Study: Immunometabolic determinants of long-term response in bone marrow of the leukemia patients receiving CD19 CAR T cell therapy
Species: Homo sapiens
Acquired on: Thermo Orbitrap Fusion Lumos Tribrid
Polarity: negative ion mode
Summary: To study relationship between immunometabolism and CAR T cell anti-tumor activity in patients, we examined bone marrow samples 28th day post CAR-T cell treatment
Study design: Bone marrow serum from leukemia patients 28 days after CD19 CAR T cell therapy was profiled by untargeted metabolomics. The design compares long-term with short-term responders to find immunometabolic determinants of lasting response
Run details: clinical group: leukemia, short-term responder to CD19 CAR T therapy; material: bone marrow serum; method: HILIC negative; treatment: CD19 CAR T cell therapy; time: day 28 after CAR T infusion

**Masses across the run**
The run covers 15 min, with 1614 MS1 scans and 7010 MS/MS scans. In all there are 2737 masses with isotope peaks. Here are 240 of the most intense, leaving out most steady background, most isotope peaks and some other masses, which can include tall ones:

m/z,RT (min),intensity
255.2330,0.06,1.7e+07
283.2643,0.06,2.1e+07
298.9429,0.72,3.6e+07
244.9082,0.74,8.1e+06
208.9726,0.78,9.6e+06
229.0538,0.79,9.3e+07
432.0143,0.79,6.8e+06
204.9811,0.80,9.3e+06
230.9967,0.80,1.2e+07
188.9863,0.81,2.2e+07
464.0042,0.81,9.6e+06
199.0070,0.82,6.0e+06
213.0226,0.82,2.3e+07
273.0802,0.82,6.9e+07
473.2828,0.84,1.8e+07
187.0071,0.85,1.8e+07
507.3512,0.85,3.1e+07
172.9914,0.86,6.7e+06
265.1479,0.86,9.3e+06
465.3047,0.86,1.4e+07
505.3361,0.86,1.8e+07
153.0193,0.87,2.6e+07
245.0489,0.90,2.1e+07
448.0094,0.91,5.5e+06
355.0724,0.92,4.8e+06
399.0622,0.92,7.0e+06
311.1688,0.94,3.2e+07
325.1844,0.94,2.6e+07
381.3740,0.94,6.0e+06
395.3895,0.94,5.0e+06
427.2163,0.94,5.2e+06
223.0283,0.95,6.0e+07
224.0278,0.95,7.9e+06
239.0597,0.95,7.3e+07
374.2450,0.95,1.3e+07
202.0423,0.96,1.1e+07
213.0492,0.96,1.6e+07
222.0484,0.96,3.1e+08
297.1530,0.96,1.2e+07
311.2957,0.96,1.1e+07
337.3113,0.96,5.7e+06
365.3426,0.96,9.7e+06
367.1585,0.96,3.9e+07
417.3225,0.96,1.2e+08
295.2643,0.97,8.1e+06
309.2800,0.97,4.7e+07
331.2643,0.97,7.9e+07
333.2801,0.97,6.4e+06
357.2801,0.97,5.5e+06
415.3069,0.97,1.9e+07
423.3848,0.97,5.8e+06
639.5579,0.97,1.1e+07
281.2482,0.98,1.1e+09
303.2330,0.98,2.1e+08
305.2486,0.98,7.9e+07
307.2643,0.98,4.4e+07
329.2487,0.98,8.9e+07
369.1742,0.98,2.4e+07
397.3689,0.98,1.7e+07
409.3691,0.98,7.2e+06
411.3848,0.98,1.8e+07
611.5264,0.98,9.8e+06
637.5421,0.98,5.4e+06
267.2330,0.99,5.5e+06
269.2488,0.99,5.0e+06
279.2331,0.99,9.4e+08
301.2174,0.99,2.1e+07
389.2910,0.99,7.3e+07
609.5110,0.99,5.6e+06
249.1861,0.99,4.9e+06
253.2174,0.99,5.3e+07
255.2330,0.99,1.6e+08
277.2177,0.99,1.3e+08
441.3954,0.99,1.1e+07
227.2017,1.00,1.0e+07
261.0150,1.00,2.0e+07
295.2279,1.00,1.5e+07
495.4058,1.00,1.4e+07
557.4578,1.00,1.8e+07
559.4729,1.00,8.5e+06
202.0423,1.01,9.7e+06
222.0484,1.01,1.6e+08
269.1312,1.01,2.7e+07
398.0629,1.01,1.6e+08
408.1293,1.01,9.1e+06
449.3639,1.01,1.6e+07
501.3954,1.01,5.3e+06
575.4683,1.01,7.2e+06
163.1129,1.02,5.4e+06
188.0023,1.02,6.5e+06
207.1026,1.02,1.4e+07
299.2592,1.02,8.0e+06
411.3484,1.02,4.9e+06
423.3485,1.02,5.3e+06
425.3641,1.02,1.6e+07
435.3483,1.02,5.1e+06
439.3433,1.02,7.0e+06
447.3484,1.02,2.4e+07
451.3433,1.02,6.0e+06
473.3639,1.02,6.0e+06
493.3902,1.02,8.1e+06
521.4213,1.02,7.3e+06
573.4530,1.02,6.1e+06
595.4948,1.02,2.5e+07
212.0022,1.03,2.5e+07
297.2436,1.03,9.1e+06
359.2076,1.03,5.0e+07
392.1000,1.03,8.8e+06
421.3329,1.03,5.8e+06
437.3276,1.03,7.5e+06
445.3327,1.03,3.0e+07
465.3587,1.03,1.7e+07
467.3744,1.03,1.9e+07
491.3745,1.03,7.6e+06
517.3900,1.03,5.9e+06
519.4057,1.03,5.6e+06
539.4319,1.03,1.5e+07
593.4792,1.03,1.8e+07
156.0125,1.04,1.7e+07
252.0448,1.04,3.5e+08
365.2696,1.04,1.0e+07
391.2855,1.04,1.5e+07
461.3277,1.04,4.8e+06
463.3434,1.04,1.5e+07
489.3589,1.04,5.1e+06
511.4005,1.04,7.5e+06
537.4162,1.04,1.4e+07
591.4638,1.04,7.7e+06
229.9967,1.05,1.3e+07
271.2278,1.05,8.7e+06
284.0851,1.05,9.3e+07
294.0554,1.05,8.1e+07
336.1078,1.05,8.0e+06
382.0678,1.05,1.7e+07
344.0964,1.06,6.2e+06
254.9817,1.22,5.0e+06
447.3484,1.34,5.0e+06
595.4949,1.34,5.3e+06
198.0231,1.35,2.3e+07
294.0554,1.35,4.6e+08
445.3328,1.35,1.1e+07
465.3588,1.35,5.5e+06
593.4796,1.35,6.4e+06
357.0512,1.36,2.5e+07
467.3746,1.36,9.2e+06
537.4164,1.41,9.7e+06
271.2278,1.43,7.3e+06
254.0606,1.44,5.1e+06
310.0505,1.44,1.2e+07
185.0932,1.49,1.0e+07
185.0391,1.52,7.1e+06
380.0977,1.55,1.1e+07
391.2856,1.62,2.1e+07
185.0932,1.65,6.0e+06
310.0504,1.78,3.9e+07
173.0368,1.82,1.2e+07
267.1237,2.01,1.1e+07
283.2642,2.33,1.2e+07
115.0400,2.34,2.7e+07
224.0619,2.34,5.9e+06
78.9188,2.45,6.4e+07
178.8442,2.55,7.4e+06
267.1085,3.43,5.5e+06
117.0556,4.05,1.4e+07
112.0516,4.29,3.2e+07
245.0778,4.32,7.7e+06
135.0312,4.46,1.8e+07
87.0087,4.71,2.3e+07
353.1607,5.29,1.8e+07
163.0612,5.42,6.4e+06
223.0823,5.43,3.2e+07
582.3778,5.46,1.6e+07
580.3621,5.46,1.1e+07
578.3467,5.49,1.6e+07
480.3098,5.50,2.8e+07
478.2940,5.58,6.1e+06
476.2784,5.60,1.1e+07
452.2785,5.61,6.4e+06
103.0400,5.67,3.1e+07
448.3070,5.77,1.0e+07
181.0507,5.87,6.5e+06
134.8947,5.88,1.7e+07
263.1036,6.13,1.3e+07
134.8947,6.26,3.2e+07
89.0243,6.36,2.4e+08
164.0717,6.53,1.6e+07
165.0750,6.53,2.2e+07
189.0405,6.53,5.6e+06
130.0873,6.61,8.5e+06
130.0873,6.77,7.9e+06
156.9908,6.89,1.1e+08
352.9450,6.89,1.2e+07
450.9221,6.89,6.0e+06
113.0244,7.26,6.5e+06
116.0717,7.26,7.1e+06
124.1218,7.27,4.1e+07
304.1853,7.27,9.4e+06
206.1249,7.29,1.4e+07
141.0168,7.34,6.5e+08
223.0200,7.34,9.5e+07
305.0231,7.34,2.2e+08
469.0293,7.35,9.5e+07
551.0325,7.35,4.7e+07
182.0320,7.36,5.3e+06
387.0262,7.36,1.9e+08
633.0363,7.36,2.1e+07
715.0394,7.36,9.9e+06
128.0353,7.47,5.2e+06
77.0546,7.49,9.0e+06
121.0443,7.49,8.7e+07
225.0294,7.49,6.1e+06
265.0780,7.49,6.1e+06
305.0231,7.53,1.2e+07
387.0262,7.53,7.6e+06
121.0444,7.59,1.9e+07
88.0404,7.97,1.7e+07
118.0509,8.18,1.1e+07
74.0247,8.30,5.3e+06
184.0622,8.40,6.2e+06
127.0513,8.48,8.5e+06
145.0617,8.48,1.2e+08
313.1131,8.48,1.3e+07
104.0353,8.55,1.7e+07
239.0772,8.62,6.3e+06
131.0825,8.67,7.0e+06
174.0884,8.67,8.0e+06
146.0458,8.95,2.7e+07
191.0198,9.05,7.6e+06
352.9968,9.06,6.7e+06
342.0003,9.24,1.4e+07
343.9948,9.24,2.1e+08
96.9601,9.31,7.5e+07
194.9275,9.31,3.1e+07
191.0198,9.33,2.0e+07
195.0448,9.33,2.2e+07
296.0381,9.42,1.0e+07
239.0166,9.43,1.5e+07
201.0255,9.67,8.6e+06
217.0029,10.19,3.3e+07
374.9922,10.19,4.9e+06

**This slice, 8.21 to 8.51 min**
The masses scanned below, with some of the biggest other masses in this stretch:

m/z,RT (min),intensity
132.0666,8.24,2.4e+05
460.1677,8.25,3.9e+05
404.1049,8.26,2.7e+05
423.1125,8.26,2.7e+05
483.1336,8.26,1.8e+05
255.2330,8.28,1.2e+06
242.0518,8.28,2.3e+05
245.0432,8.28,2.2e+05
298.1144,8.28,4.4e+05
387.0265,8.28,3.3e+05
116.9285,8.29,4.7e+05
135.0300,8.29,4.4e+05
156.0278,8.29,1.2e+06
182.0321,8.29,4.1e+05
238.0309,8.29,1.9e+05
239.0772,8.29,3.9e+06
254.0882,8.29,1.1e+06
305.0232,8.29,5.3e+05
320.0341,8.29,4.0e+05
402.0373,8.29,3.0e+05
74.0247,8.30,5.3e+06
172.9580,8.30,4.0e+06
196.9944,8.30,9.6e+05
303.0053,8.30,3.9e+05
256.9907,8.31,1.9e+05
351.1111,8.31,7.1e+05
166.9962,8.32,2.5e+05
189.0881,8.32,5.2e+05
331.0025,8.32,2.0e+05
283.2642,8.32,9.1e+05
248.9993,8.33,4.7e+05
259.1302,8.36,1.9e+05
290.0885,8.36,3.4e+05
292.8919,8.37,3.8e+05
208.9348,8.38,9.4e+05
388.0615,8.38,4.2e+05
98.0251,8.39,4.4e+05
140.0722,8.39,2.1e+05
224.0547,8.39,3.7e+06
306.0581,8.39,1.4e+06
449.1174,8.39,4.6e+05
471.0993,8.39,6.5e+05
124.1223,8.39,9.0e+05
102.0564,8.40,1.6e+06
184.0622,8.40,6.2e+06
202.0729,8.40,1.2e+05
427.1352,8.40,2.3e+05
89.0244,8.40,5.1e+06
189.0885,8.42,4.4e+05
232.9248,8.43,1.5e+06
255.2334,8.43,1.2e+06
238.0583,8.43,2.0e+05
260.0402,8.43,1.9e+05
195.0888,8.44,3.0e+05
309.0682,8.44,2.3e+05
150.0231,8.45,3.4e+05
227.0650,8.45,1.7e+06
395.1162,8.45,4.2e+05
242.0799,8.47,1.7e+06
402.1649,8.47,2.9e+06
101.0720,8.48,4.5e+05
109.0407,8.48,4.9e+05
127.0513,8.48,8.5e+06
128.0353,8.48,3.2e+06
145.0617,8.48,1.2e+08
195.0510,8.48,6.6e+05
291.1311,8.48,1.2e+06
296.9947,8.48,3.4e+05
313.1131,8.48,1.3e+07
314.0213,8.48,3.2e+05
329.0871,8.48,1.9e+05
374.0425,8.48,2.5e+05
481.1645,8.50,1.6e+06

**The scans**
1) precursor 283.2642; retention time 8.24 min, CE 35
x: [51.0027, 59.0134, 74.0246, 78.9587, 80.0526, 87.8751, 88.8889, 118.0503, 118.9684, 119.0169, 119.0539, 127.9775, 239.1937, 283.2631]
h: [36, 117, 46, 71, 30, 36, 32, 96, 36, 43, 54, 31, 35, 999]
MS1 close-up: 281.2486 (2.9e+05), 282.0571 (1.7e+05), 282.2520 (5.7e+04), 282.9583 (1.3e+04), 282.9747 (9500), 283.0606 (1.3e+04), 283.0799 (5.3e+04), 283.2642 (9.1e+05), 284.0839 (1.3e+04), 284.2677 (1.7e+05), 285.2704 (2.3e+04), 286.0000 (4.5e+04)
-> The ion is C18H35O2-.

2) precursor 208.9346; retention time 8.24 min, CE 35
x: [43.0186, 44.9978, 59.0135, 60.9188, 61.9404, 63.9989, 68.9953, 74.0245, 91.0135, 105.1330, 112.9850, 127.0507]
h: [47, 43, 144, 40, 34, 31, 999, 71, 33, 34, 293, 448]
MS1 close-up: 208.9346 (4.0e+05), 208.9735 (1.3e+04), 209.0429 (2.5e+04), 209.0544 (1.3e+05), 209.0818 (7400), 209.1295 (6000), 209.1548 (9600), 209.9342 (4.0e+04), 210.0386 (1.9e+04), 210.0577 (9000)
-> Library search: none. No confident formula.

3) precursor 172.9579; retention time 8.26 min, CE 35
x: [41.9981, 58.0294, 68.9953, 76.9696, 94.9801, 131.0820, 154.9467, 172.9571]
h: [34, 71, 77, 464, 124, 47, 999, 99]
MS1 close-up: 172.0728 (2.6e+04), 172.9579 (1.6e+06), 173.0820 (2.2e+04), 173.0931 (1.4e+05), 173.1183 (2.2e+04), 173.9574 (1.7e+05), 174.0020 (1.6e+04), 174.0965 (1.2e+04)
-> Reads as inorganic or metal-containing ion.

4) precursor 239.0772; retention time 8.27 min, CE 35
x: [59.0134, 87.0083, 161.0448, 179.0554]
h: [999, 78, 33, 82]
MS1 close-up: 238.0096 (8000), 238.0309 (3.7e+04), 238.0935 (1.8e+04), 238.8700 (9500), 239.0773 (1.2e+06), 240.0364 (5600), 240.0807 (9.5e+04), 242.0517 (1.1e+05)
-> Likely myo-Inositol, OC1C(O)C(O)C(O)C(O)C1O or a close isomer (C6H12O6, [M+CH3COO]-). Likely class: Organooxygen compounds.
Annotated peaks:
- 59.0134 C2H3O2-
- 87.0083 C3H3O3-
- 179.0554 C6H11O6- (C2H4O2 lost)

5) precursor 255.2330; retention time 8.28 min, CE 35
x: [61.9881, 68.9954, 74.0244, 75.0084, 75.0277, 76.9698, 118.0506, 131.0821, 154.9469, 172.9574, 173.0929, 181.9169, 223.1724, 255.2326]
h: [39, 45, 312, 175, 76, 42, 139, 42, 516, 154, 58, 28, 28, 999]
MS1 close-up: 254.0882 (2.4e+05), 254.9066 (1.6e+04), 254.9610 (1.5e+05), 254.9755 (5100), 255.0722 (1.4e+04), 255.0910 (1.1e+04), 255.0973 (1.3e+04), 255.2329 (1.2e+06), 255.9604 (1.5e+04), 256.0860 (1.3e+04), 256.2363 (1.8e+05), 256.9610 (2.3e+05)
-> Best ion formula, uncertain: C16H31O2-. Some main peaks are unassigned, so the spectrum may be mixed.

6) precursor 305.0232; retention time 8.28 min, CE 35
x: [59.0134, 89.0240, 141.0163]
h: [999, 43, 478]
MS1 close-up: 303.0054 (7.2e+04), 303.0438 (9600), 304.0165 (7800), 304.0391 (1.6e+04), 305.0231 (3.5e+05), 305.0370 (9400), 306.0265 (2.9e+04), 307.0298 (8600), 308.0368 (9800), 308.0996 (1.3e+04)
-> Likely salt cluster ion: C8H12O8Na3-.

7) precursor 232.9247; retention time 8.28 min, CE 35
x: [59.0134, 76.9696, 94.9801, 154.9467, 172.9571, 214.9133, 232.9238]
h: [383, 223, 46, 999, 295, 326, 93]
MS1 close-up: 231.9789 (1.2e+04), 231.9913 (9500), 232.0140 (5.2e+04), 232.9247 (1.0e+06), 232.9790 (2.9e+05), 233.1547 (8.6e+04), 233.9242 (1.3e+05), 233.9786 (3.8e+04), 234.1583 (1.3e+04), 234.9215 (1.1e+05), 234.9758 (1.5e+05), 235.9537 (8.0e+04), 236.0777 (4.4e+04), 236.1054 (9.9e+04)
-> Reads as inorganic or metal-containing ion.

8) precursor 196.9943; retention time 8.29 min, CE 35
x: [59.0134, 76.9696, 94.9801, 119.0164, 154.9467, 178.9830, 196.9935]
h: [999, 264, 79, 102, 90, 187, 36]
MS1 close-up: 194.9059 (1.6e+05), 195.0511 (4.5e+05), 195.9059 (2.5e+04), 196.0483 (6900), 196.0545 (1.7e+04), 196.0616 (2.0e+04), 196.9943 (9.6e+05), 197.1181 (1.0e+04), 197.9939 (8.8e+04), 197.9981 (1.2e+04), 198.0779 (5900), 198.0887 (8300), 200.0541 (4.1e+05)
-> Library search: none. Tentative formulas, best first: C5H9O4S2-, score 0.76. The first would be C5H10O4S2 as [M-H]-. Assuming C5H9O4S2-: fragment formulas: 178.9830 C5H7O3S2-, 154.9467 C2H3O4S2-, 119.0164 C4H7O2S-, 94.9801 CH3O3S-, 76.9696 CHO2S-, 59.0134 C2H3O2-. Losses from the precursor: H2O to 178.9830.

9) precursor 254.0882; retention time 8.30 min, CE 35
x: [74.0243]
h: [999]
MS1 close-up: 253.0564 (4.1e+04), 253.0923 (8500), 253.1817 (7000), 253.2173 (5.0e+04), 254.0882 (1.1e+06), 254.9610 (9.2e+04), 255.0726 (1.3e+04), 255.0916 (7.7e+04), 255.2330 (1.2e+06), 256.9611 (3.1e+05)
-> Likely formula C8H17NO8 ([M-H]-, ion C8H16NO8-).
Annotated peaks:
- 74.0243 C2H4NO2-

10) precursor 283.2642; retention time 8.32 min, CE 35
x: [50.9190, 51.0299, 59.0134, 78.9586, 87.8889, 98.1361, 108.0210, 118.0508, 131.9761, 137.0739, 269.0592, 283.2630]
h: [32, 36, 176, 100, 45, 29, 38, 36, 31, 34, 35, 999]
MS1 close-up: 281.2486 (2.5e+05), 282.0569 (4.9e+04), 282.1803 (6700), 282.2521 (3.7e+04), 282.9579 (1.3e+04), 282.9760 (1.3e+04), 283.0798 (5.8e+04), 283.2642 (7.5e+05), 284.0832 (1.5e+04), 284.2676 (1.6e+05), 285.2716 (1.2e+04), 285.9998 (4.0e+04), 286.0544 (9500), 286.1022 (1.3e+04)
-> Likely formula C18H36O2 ([M-H]-, ion C18H35O2-).

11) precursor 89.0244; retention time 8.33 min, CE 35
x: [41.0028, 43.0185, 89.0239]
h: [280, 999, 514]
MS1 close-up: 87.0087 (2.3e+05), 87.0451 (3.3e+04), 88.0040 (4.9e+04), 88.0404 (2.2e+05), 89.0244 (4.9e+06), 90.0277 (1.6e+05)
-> The ion is C3H5O3-.
Annotated peaks:
- 41.0028 C2HO- (CH4O2 lost)
- 43.0185 C2H3O- (CH2O2 lost)
- 89.0239 precursor

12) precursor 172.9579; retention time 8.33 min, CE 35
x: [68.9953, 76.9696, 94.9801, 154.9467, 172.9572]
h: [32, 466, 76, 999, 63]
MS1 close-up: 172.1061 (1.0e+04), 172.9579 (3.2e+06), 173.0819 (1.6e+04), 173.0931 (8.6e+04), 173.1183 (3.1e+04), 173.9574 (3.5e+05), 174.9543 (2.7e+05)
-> Reads as inorganic or metal-containing ion.

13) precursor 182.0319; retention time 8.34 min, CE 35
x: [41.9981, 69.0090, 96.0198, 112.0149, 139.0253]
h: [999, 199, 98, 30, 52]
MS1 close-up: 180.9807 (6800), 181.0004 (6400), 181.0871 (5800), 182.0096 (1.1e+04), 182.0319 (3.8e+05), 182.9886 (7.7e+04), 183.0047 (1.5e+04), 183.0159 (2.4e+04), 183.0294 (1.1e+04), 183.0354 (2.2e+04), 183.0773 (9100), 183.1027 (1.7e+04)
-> Likely formula C5H5N5O3 ([M-H]-, ion C5H4N5O3-).
Chance of each structure for C5H5N5O3 [M-H]-:
- Spiroiminodihydantoin, NC1=NC2(NC(=O)NC2=O)C(=O)N1 23%
- 5-amino-3,7-dihydropurine-2,6,8-trione, NC12NC(=O)N=C1NC(=O)NC2=O 12%
- 2-amino-4-hydroxy-1,9-dihydropurine-6,8-dione, NC1=NC2(O)NC(=O)N=C2C(=O)N1 5%
- other 60%
Annotated peaks:
- 41.9981 CNO-
- 69.0090 C2HN2O-
- 96.0198 C3H2N3O- (C2H2N2O2 lost)
- 139.0253 C4H3N4O2- (HNCO lost)

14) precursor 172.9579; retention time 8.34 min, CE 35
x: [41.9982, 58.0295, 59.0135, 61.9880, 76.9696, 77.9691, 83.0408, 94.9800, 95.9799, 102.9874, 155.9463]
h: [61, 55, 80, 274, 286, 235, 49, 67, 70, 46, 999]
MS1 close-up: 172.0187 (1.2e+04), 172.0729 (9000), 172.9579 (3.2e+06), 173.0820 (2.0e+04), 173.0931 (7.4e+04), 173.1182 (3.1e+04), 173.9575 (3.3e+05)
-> Reads as inorganic or metal-containing ion. A better scan would help confirm this.

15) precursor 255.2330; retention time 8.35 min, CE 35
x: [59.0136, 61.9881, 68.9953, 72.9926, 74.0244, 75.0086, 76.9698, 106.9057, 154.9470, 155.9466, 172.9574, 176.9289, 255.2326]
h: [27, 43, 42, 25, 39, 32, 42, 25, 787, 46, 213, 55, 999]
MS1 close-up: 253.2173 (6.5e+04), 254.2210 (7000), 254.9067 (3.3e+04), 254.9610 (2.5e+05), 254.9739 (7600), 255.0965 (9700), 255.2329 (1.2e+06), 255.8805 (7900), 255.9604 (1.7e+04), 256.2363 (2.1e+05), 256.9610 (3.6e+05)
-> The ion is C16H31O2-. Some main peaks are unassigned, so the spectrum may be mixed.

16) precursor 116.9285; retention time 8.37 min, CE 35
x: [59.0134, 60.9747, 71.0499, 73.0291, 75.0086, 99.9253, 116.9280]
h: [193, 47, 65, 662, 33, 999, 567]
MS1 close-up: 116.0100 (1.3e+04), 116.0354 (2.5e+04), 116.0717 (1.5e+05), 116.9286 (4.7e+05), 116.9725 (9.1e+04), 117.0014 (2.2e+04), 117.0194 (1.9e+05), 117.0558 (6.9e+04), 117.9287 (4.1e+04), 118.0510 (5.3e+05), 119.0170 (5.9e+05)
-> Reads as inorganic or metal-containing ion. A better scan would help confirm this.

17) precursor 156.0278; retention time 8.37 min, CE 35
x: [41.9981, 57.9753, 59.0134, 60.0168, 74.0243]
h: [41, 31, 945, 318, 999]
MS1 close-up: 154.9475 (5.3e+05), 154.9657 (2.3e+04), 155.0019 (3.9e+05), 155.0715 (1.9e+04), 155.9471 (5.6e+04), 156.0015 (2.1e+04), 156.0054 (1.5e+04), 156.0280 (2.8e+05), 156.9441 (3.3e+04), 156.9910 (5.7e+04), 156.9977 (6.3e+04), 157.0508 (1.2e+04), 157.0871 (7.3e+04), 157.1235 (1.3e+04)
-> The ion is C4H7NNaO4-. Another ion of the same compound would help confirm this.
Annotated peaks:
- 41.9981 CNO-
- 59.0134 C2H3O2- (C2H4NNaO2 lost)
- 74.0243 C2H4NO2- (C2H3NaO2 lost)

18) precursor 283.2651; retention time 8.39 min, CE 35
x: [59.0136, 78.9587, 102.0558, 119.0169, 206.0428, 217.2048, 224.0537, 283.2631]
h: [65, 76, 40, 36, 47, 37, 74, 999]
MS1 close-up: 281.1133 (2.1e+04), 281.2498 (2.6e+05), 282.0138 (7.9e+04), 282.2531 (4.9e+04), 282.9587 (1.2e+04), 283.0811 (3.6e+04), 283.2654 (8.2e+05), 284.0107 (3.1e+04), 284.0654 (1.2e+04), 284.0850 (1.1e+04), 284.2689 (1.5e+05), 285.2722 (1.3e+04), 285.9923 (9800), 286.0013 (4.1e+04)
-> The ion is C18H35O2-. A better scan would help confirm this.

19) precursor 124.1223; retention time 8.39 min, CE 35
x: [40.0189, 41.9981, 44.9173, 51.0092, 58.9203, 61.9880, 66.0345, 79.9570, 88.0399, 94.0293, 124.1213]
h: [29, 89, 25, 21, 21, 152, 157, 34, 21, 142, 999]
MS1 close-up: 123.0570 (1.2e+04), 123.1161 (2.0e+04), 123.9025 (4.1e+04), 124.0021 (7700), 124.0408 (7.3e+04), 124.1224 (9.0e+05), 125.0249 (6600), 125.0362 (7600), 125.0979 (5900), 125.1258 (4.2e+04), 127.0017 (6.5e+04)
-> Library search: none. No confident formula.

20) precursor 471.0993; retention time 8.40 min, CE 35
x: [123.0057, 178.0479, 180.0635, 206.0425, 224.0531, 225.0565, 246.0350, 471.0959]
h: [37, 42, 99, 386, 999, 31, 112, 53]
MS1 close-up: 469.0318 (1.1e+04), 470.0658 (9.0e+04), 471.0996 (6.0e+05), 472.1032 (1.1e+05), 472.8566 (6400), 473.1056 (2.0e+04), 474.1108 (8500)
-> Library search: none. No confident formula.

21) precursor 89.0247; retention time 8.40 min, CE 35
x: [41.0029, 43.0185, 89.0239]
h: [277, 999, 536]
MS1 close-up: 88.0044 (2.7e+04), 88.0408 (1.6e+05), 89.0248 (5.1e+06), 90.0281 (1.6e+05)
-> The ion is C3H5O3-.
Annotated peaks:
- 41.0029 C2HO- (CH4O2 lost)
- 43.0185 C2H3O- (CH2O2 lost)
- 89.0239 precursor

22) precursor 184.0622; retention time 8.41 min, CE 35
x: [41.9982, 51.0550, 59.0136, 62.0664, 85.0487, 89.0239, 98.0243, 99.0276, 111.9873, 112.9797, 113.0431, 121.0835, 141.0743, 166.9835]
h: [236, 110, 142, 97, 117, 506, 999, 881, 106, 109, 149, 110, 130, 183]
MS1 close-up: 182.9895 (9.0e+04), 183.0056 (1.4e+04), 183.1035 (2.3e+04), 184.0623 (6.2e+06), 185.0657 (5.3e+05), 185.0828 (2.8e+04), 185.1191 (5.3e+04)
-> The ion is C8H10NO4-. A better scan would help confirm this. Some main peaks are unassigned, so the spectrum may be mixed.

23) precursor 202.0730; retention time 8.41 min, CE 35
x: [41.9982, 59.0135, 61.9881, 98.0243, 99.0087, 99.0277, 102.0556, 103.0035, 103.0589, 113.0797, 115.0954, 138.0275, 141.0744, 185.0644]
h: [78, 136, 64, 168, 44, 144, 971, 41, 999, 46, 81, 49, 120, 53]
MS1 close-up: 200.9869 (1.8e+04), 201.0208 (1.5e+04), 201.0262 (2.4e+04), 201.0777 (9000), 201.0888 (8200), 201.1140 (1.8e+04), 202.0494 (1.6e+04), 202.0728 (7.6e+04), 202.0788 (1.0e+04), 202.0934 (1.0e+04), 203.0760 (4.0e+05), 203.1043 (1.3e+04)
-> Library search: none. No confident formula. By mass alone: 102.0556 C4H8NO2-, 98.0243 C4H4NO2-, 59.0135 C2H3O2-.

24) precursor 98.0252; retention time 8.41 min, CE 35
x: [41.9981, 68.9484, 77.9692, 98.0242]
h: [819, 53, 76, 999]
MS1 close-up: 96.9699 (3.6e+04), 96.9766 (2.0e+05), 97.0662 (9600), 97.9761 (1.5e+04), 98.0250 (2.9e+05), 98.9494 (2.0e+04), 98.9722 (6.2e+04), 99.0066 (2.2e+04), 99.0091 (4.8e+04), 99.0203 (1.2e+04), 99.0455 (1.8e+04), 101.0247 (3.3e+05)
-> Best ion formula, uncertain: C4H4NO2-.
Annotated peaks:
- 41.9981 CNO- (C3H4O lost)
- 98.0242 precursor

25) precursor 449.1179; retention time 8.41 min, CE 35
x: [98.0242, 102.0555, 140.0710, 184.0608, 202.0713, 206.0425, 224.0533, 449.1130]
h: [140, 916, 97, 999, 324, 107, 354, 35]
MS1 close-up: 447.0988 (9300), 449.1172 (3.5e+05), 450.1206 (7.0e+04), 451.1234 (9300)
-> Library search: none. No confident formula. By mass alone: 140.0710 C7H10NO2-, 102.0555 C4H8NO2-, 98.0242 C4H4NO2-.

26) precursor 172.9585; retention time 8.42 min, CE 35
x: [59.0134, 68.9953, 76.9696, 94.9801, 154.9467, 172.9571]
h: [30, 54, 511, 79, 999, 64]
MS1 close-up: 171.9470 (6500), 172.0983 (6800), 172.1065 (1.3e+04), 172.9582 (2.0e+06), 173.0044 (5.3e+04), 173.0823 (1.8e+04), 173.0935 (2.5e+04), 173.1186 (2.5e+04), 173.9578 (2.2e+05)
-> Reads as inorganic or metal-containing ion.

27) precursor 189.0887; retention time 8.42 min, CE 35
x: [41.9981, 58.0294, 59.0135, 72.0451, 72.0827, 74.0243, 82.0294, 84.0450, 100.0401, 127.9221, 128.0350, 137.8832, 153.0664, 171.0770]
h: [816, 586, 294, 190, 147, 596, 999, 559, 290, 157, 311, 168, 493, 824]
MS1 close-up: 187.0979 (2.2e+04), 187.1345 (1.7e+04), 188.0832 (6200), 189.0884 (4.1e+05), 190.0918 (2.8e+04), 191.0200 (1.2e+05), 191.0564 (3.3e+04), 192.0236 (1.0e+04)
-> Likely formula C7H14N2O4 ([M-H]-, ion C7H13N2O4-). Likely class: Carboxylic acids and derivatives.
Chance of each structure for C7H14N2O4 [M-H]-:
- n5-(2-hydroxyethyl)-l-glutamine, NC(CCC(=O)NCCO)C(=O)O 9%
- 4-amino-5-(2-hydroxyethylamino)-5-oxopentanoic acid, NC(CCC(=O)O)C(=O)NCCO (in silico) 5%
- other 86%
Annotated peaks:
- 41.9981 CNO-
- 58.0294 C2H4NO-
- 59.0135 C2H3O2-
- 72.0451 C3H6NO-
- 74.0243 C2H4NO2-
- 82.0294 C4H4NO-
- 84.0450 C4H6NO-
- 100.0401 C4H6NO2- (C3H7NO2 lost)
- 128.0350 C5H6NO3- (C2H7NO lost)
- 153.0664 C7H9N2O2- (2 H2O lost)
- 171.0770 C7H11N2O3- (H2O lost)

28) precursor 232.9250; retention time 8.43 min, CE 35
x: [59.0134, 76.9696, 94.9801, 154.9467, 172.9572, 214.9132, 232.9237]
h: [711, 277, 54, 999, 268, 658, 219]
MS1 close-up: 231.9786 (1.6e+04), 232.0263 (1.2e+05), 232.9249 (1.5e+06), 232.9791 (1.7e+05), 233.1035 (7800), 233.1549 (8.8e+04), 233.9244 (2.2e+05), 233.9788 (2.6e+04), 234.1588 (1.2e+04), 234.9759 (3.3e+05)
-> Reads as inorganic or metal-containing ion.

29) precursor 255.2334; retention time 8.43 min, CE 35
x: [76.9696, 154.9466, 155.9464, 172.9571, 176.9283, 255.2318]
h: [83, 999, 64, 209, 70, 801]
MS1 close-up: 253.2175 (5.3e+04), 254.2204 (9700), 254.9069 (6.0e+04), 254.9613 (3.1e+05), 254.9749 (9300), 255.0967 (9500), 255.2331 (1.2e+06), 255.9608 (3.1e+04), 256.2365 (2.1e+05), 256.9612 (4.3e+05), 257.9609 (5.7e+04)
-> The ion is C16H31O2-. Some main peaks are unassigned, so the spectrum may be mixed.

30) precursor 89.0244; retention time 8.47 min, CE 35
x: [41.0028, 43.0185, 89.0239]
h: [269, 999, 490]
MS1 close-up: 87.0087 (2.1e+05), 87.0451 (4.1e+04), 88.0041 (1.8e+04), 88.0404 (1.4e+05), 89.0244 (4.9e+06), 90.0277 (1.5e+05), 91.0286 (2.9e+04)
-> The ion is C3H5O3-.
Annotated peaks:
- 41.0028 C2HO- (CH4O2 lost)
- 43.0185 C2H3O- (CH2O2 lost)
- 89.0239 precursor

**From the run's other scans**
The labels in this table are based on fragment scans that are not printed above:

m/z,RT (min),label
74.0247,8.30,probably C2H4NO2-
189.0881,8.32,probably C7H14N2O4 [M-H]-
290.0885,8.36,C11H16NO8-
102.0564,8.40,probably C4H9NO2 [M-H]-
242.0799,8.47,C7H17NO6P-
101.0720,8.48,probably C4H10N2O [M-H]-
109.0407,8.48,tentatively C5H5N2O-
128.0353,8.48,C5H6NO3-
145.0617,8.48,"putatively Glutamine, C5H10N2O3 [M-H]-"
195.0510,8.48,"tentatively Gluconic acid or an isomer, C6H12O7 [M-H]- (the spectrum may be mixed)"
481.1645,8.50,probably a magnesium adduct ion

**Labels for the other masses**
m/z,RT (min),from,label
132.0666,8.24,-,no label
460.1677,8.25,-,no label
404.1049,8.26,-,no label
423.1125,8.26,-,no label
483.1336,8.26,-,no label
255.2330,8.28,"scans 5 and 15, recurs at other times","tentatively C16H31O2- (the spectrum may be mixed) (perhaps background, or a peak's tail)"
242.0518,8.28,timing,probably [M+NO3]- of the molecule that gives 239.0772 (likely myo-Inositol or an isomer)
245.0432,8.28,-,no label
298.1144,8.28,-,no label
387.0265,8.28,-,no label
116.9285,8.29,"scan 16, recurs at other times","probably an inorganic or metal-containing ion (perhaps background, or a peak's tail)"
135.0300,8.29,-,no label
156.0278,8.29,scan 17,probably C4H7NNaO4-
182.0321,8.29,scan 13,probably C5H5N5O3 [M-H]-
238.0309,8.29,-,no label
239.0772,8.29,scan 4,"likely myo-Inositol or an isomer, C6H12O6 [M+CH3COO]-"
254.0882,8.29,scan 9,probably C8H17NO8 [M-H]-
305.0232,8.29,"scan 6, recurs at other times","probably a salt cluster ion (perhaps background, or a peak's tail)"
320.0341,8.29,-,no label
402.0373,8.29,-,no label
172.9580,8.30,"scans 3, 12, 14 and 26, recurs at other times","probably an inorganic or metal-containing ion (perhaps background, or a peak's tail)"
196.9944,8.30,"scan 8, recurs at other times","no label (perhaps background, or a peak's tail)"
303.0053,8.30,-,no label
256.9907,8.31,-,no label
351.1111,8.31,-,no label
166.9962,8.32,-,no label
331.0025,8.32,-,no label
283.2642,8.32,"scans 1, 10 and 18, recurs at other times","probably C18H36O2 [M-H]- (perhaps background, or a peak's tail)"
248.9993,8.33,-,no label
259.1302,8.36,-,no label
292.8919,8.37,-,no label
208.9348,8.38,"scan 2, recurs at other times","no label (perhaps background, or a peak's tail)"
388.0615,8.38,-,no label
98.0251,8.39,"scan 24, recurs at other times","tentatively C4H4NO2- (perhaps background, or a peak's tail)"
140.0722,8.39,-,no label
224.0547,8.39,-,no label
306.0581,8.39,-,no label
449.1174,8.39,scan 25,no label
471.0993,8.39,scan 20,no label
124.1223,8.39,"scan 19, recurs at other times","no label (perhaps background, or a peak's tail)"
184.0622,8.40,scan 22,probably C8H10NO4- (the spectrum may be mixed)
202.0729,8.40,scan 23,no label
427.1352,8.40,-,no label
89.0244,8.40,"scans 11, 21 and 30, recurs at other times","C3H5O3- (perhaps background, or a peak's tail)"
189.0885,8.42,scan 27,probably C7H14N2O4 [M-H]-
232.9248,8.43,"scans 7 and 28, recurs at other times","probably an inorganic or metal-containing ion (perhaps background, or a peak's tail)"
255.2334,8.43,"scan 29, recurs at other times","probably C16H31O2- (the spectrum may be mixed) (perhaps background, or a peak's tail)"
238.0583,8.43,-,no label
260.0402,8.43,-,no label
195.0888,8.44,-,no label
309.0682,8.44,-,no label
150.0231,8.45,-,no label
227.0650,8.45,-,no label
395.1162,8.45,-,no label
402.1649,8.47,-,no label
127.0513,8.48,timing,probably [M-H-H2O]- of the molecule that gives 145.0617 (putatively Glutamine)
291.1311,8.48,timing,probably [2M-H]- of the molecule that gives 145.0617 (putatively Glutamine)
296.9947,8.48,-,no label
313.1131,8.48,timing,probably [2M+Na-2H]- of the molecule that gives 145.0617 (putatively Glutamine)
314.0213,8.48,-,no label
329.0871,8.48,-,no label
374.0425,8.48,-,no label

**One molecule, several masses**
- At 8.29 min, 2 masses probably come from one molecule, likely myo-Inositol or an isomer (C6H12O6): 239.0772 [M+CH3COO]- and 242.0518 [M+NO3]-.
- At 8.48 min, 4 masses probably come from one molecule, putatively Glutamine (C5H10N2O3): 145.0617 [M-H]-, 127.0513 [M-H-H2O]-, 291.1311 [2M-H]- and 313.1131 [2M+Na-2H]-.